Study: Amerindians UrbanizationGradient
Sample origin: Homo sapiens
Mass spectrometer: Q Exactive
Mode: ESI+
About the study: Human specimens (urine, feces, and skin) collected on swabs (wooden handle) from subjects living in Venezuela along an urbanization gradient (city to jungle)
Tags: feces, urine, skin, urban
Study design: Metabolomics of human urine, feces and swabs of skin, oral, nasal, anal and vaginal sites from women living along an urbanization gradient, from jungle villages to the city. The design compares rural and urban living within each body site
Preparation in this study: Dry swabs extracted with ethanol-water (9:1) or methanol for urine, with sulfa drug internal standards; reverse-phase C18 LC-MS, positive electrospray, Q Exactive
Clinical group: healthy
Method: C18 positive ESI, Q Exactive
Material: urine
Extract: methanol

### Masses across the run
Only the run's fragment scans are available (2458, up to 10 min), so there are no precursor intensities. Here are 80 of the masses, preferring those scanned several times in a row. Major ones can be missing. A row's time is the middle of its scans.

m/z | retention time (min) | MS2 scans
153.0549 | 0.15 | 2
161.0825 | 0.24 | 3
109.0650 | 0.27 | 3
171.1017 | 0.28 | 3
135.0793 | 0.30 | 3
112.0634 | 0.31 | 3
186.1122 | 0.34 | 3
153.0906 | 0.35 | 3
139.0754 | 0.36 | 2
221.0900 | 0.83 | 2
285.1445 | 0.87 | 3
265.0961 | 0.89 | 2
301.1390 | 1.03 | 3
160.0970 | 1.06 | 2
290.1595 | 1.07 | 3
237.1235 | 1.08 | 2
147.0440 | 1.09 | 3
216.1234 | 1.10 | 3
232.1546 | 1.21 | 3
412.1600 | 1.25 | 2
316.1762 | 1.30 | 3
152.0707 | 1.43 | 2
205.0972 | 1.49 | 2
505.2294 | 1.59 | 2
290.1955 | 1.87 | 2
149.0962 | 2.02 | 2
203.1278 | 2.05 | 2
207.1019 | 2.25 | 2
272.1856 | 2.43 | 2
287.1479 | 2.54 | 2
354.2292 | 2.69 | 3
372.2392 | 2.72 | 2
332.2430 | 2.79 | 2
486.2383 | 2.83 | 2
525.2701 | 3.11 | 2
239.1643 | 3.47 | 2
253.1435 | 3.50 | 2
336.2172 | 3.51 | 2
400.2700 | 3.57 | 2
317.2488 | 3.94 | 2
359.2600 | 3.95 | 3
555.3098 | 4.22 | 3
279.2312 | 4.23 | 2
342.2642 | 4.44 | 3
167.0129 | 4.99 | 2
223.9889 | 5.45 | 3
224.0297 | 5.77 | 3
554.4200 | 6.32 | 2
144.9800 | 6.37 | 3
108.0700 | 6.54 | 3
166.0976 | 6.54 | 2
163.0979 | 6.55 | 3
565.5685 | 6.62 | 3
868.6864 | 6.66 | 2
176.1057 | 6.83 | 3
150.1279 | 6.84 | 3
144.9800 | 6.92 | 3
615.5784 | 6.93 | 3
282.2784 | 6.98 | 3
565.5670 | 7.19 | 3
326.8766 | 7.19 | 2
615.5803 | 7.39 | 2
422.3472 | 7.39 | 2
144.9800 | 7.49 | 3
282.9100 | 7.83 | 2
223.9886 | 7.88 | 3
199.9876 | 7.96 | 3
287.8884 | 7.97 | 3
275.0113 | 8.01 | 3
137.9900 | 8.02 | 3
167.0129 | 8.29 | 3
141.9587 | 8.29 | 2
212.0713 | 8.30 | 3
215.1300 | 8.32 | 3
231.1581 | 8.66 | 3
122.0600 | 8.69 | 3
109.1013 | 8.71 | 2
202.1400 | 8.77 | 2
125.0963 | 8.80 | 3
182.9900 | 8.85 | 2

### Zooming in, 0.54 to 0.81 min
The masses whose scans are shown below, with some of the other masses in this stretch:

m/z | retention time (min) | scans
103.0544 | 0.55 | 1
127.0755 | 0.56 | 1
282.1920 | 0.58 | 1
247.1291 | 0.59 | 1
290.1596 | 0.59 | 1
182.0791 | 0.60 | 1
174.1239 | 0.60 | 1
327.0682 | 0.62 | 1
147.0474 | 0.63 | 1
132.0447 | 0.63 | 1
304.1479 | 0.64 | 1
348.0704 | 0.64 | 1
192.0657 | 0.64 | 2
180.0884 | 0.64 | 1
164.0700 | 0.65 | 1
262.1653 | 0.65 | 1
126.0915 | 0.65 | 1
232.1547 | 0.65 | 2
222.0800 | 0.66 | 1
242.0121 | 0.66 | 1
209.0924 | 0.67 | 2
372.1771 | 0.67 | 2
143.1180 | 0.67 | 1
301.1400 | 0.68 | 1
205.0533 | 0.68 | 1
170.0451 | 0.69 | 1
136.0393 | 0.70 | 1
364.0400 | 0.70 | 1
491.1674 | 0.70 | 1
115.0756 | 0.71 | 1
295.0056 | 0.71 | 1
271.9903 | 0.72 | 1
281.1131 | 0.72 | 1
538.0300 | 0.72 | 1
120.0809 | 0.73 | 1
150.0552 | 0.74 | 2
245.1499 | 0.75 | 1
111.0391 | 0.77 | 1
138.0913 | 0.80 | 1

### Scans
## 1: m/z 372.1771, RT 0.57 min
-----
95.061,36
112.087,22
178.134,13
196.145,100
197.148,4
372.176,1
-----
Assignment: Losses from the precursor: C6H8O6 to 196.145. Low-mass fragments fit 95.061 C5H7N2+. Candidate ion formulas, none certain: C16H26N3O7+ 0.49; C17H30N3O2S2+ 0.16.

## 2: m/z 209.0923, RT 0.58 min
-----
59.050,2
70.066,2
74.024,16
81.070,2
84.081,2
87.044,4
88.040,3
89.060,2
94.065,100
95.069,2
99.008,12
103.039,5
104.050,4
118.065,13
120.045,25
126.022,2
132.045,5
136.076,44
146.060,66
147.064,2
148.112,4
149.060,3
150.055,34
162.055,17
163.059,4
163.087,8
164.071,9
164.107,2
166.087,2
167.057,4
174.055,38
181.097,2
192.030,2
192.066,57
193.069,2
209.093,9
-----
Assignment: [M+H]+ of Kynurenine (C10H12N2O3); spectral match. Nc1ccccc1C(=O)CC(N)C(=O)O.
Annotated peaks:
  m/z 74.024 C2H4NO2+
  m/z 88.040 C3H6NO2+
  m/z 94.065 C6H8N+ (*c1ccccc1N)
  m/z 99.008 C4H3O3+
  m/z 104.050 C7H6N+
  m/z 118.065 C8H8N+ loss of C2H5NO3
  m/z 120.045 C7H6NO+ (*C(=O)c1ccccc1N)
  m/z 132.045 C8H6NO+ loss of C2H7NO2
  m/z 136.076 C8H10NO+ (*CC(=O)c1ccccc1N)
  m/z 146.060 C9H8NO+ loss of CH5NO2
  m/z 150.055 C8H8NO2+ loss of C2H5NO
  m/z 163.087 C9H11N2O+ loss of CH2O2
  m/z 164.071 C9H10NO2+ loss of CH3NO
  m/z 174.055 C10H8NO2+ loss of H2O + NH3
  m/z 192.066 C10H10NO3+ loss of NH3
  m/z 209.093 C10H13N2O3+ (precursor)

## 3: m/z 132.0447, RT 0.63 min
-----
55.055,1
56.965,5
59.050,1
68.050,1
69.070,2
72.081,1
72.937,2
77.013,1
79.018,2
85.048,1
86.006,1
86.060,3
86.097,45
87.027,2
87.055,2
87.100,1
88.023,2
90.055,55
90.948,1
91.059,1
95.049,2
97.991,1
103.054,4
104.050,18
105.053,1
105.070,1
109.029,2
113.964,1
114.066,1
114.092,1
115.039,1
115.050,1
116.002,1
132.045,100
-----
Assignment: Ion formula probably C8H6NO+. Possibly formed in the source.

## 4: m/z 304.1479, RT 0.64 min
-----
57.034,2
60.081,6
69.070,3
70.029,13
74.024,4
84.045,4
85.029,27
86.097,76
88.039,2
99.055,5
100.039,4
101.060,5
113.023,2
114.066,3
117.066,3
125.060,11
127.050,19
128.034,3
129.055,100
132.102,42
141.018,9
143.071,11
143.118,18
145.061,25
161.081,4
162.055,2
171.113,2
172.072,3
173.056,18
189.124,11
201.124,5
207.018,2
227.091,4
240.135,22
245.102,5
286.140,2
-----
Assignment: Low-mass fragments fit 86.097 C5H12N+, 85.029 C4H5O2+, 70.029 C3H4NO+, 60.081 C3H10N+.

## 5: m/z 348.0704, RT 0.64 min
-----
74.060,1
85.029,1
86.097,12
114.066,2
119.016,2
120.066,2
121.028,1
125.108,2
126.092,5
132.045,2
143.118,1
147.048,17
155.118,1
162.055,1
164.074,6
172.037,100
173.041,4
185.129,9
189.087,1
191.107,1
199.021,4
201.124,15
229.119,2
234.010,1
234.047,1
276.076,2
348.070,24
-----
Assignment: C14H15NNaO8+; most likely C14H15NO8 as [M+Na]+. No structure assigned.
Annotated peaks:
  m/z 126.092 C7H12NO+
  m/z 172.037 C8H7NNaO2+
  m/z 199.021 C6H8NaO6+
  m/z 348.070 C14H15NNaO8+ (precursor)

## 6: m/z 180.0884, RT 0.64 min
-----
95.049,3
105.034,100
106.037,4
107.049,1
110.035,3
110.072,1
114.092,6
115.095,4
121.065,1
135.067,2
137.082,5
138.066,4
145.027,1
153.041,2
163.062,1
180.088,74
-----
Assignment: C7H10N5O+; most likely C7H9N5O as [M+H]+. No structure assigned.

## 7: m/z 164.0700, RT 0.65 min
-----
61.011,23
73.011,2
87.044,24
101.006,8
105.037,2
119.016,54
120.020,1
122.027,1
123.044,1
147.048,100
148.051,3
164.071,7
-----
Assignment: Ion formula probably C9H10NO2+. This scan alone may not settle the call. Some main peaks are unassigned, so the spectrum may be mixed.

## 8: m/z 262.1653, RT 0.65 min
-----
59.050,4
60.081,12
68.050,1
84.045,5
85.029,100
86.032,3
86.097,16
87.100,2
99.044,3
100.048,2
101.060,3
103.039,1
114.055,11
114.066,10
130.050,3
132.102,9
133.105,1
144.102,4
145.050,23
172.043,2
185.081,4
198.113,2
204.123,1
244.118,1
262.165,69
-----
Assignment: CAR 5:0;O, C12H23NO5, [M+H]+; acylcarnitine by its class-specific fragments.
Annotated peaks:
  m/z 59.050 C3H7O+
  m/z 60.081 C3H10N+
  m/z 84.045 C4H6NO+
  m/z 85.029 C4H5O2+
  m/z 86.097 C5H12N+
  m/z 114.055 C5H8NO2+
  m/z 132.102 C6H14NO2+
  m/z 145.050 C6H9O4+
  m/z 262.165 C12H24NO5+ (precursor)

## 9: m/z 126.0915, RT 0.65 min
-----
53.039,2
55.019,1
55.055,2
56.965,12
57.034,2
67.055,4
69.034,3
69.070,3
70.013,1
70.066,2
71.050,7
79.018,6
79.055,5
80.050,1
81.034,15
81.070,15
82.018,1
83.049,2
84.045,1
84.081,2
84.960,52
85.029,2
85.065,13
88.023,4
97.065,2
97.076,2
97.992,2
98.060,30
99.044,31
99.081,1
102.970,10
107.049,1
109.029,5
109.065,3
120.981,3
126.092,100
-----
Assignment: Ion formula C7H12NO+; adduct and structure open. Possibly formed in the source.

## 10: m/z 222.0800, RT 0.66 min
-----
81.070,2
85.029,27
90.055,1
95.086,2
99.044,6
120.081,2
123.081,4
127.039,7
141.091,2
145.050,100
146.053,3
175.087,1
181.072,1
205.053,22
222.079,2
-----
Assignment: Ion formula C8H16NO4S+; adduct and structure open.
Annotated peaks:
  m/z 85.029 C4H5O2+
  m/z 99.044 C5H7O2+
  m/z 127.039 C6H7O3+
  m/z 145.050 C6H9O4+ loss of C2H7NS
  m/z 205.053 C8H13O4S+ loss of NH3
  m/z 222.079 C8H16NO4S+ (precursor)

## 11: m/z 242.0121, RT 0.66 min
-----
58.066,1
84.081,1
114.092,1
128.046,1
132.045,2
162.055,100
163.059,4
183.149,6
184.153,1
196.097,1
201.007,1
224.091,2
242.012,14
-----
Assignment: Ion formula probably C9H8NO5S+. This scan alone may not settle the call.
Annotated peaks:
  m/z 162.055 C9H8NO2+ loss of SO3
  m/z 242.012 C9H8NO5S+ (precursor)

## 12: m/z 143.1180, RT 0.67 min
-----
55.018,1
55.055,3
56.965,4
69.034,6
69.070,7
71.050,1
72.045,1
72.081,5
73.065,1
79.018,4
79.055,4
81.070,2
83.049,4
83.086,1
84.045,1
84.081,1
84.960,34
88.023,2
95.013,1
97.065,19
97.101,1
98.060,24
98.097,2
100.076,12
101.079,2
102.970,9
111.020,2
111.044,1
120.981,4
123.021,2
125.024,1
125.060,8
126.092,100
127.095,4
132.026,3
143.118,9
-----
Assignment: C7H15N2O+; most likely C7H14N2O as [M+H]+. No structure assigned.
Annotated peaks:
  m/z 69.034 C4H5O+ loss of C3H10N2
  m/z 69.070 C5H9+ loss of C2H6N2O
  m/z 72.081 C4H10N+ loss of C3H5NO
  m/z 79.055 C6H7+
  m/z 83.049 C5H7O+ loss of C2H8N2
  m/z 97.065 C6H9O+ loss of CH6N2
  m/z 98.060 C5H8NO+ loss of C2H7N
  m/z 100.076 C5H10NO+ loss of C2H5N
  m/z 126.092 C7H12NO+ loss of NH3
  m/z 143.118 C7H15N2O+ (precursor)

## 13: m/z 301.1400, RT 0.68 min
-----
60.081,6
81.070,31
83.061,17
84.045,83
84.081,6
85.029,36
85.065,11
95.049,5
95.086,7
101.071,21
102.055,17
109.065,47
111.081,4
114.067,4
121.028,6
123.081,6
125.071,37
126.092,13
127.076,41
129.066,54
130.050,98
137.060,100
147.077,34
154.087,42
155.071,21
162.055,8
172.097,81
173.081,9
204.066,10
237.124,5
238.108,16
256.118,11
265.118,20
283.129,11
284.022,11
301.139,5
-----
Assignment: C13H21N2O6+; most likely C13H20N2O6 as [M+H]+. No structure assigned.
Annotated peaks:
  m/z 60.081 C3H10N+
  m/z 81.070 C6H9+
  m/z 83.061 C4H7N2+
  m/z 84.045 C4H6NO+
  m/z 84.081 C5H10N+
  m/z 85.029 C4H5O2+
  m/z 85.065 C5H9O+
  m/z 95.049 C6H7O+
  m/z 95.086 C7H11+
  m/z 101.071 C4H9N2O+
  m/z 102.055 C4H8NO2+
  m/z 109.065 C7H9O+
  m/z 111.081 C7H11O+
  m/z 121.028 C7H5O2+
  m/z 123.081 C8H11O+
  m/z 125.071 C6H9N2O+
  m/z 126.092 C7H12NO+
  m/z 127.076 C7H11O2+
  m/z 129.066 C5H9N2O2+
  m/z 130.050 C5H8NO3+
  m/z 137.060 C8H9O2+
  m/z 147.077 C5H11N2O3+
  m/z 154.087 C8H12NO2+
  m/z 155.071 C8H11O3+
  m/z 162.055 C9H8NO2+
  m/z 172.097 C8H14NO3+
  m/z 173.081 C8H13O4+
  m/z 204.066 C11H10NO3+
  m/z 237.124 C12H17N2O3+ loss of CH2O2 + H2O
  m/z 238.108 C12H16NO4+ loss of CH5NO2
  m/z 256.118 C12H18NO5+ loss of CH3NO
  m/z 265.118 C13H17N2O4+ loss of 2 H2O
  m/z 283.129 C13H19N2O5+ loss of H2O
  m/z 301.139 C13H21N2O6+ (precursor)

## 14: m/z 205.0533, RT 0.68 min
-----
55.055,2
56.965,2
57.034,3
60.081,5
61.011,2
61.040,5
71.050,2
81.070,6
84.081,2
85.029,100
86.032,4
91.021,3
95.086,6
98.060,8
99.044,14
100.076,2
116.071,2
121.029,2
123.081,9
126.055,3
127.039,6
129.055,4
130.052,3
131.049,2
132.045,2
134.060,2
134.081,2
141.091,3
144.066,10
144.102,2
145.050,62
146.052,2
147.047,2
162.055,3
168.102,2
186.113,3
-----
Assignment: Ion formula C8H13O4S+; adduct and structure open. This ion alone may not settle the call.
Annotated peaks:
  m/z 81.070 C6H9+
  m/z 85.029 C4H5O2+
  m/z 95.086 C7H11+
  m/z 99.044 C5H7O2+
  m/z 123.081 C8H11O+ loss of H2O3S
  m/z 127.039 C6H7O3+ loss of C2H6OS
  m/z 145.050 C6H9O4+ loss of C2H4S

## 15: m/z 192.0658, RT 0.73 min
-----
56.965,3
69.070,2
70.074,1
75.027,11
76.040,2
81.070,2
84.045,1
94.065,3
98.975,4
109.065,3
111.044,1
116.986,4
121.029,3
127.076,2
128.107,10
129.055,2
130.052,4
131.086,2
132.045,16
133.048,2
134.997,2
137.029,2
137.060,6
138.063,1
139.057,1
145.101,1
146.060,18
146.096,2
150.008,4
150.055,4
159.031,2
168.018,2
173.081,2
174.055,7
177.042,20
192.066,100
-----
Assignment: Appears at about the same time as scan 2, and together they fit one molecule, C10H12N2O3, as [M+H]+ there and [M+H-NH3]+ here. That would make the ion C10H10NO3+.
Annotated peaks:
  m/z 76.040 C2H6NO2+
  m/z 84.045 C4H6NO+
  m/z 94.065 C6H8N+ loss of C4H2O3
  m/z 109.065 C7H9O+ loss of C3HNO2
  m/z 111.044 C6H7O2+ loss of C4H3NO
  m/z 121.029 C7H5O2+ loss of C3H5NO
  m/z 132.045 C8H6NO+ loss of C2H4O2
  m/z 137.060 C8H9O2+ loss of C2HNO
  m/z 146.060 C9H8NO+ loss of CH2O2
  m/z 150.055 C8H8NO2+ loss of C2H2O
  m/z 159.031 C9H5NO2+•
  m/z 174.055 C10H8NO2+ loss of H2O
  m/z 177.042 C9H7NO3+•
  m/z 192.066 C10H10NO3+ (precursor)
Structure candidates for C10H9NO3 [M+H]+, most likely first:
  (2-oxo-2,3-dihydro-1H-indol-3-yl)acetic acid, O=C(O)CC1C(O)=Nc2ccccc21 0.26
  3,4-dihydroxy-1-methylquinolin-2(1h)-one, Cn1c(=O)c(O)c(O)c2ccccc21 0.04
  something else 0.70

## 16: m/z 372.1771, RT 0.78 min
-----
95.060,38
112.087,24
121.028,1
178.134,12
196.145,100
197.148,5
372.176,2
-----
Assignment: Losses from the precursor: C6H8O6 to 196.145. Candidate ion formulas, none certain: C16H26N3O7+ 0.56; C17H30N3O2S2+ 0.23. If right, neutral C16H25N3O7, [M+H]+. Assuming C16H26N3O7+: fragment formulas: 196.145 C10H18N3O+, 178.134 C10H16N3+, 112.087 C5H10N3+, 95.060 C5H7N2+.

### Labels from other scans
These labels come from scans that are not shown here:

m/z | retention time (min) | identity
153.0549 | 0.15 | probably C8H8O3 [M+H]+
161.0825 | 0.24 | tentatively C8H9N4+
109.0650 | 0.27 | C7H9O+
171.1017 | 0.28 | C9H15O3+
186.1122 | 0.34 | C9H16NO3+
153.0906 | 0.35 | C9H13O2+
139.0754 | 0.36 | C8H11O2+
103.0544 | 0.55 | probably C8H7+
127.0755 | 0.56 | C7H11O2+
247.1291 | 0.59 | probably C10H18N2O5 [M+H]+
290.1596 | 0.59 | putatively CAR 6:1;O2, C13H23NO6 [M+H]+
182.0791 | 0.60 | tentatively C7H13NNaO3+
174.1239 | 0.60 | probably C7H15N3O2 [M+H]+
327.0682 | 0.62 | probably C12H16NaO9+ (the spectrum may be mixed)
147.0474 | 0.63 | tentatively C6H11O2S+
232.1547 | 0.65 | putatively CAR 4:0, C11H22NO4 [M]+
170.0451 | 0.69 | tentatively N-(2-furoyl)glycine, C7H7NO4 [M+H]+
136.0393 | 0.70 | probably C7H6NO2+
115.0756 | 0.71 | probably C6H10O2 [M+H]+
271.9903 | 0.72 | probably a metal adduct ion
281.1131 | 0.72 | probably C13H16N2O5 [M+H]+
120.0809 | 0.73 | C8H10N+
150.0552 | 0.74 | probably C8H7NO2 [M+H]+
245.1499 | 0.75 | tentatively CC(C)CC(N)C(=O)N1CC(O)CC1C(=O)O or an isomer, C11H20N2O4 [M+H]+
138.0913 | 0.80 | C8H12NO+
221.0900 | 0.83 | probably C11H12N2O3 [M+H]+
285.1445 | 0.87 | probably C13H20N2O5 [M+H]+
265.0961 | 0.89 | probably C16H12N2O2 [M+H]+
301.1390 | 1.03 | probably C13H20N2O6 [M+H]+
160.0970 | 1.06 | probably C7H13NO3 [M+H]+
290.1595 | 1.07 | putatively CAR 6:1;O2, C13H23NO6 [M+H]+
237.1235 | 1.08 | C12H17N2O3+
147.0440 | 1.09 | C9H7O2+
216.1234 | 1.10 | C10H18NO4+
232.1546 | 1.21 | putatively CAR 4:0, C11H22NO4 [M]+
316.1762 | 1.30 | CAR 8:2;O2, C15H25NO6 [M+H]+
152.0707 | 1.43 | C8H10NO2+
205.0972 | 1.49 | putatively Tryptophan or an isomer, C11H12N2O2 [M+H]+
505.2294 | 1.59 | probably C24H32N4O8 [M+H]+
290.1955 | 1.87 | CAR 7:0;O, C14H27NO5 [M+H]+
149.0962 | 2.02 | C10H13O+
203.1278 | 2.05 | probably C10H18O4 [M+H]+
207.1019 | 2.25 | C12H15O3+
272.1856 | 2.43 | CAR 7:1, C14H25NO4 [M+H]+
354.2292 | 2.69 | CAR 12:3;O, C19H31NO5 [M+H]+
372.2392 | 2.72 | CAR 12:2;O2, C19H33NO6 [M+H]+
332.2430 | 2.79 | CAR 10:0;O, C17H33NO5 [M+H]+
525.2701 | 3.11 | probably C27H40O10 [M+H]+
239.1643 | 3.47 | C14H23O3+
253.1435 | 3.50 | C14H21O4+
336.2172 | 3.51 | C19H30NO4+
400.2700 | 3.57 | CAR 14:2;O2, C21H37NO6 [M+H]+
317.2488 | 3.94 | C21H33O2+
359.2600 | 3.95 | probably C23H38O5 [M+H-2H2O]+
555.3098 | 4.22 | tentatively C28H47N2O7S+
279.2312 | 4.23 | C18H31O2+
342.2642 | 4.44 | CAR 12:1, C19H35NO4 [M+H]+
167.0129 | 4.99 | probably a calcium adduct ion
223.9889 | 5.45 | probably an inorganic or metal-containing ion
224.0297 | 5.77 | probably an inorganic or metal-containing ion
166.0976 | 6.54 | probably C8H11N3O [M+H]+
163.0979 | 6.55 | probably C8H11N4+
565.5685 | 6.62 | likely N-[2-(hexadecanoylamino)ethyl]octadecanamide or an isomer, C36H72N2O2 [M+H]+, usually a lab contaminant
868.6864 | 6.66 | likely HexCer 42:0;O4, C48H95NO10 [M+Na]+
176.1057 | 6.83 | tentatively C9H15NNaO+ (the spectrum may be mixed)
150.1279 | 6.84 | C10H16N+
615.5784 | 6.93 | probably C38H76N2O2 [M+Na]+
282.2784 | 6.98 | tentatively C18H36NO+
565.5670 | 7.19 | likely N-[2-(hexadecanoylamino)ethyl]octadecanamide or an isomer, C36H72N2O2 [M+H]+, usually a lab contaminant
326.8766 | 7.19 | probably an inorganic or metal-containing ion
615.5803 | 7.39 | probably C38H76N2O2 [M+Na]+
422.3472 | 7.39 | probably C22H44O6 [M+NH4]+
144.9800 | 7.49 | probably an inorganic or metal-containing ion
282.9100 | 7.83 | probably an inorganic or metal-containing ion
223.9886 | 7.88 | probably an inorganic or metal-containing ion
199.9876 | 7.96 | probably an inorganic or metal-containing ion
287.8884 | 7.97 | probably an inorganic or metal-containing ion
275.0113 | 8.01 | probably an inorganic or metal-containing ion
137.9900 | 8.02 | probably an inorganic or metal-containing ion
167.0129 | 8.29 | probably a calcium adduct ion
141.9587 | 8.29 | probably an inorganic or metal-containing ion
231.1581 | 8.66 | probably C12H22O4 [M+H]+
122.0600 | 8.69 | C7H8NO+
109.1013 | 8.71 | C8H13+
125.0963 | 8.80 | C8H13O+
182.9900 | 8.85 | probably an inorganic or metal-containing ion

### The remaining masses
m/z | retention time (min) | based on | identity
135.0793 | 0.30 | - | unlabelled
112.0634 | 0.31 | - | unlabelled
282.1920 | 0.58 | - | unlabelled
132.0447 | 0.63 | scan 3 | tentatively C8H6NO+
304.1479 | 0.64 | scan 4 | unlabelled
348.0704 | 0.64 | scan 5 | probably C14H15NO8 [M+Na]+
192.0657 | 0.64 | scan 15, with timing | probably [M+H-NH3]+ of the molecule that gives 209.0924 (putatively Kynurenine)
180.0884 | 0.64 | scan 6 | probably C7H9N5O [M+H]+
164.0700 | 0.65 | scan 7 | tentatively C9H10NO2+ (the spectrum may be mixed)
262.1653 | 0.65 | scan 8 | CAR 5:0;O, C12H23NO5 [M+H]+
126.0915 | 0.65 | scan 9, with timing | probably [M+H-NH3]+ of the molecule that gives 143.1180 (C7H14N2O)
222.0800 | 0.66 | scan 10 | C8H16NO4S+
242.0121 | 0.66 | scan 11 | tentatively C9H8NO5S+
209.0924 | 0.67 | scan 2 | putatively Kynurenine, C10H12N2O3 [M+H]+
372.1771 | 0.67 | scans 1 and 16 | unlabelled
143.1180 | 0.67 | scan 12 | probably C7H14N2O [M+H]+
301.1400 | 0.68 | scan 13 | probably C13H20N2O6 [M+H]+
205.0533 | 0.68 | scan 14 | probably C8H13O4S+
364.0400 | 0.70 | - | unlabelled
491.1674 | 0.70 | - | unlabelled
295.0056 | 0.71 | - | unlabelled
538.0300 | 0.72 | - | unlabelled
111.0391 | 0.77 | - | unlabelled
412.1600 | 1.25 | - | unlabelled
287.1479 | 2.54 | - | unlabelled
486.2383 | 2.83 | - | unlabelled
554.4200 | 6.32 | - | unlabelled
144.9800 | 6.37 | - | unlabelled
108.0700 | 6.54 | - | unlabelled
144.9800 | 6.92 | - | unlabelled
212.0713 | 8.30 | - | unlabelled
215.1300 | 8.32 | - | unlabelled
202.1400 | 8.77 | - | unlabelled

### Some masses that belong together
- At 0.67 min, 2 masses probably come from one molecule, putatively Kynurenine (C10H12N2O3): 209.0924 [M+H]+ and 192.0657 [M+H-NH3]+.
- At 0.67 min, 2 masses probably come from one molecule, C7H14N2O: 143.1180 [M+H]+ and 126.0915 [M+H-NH3]+.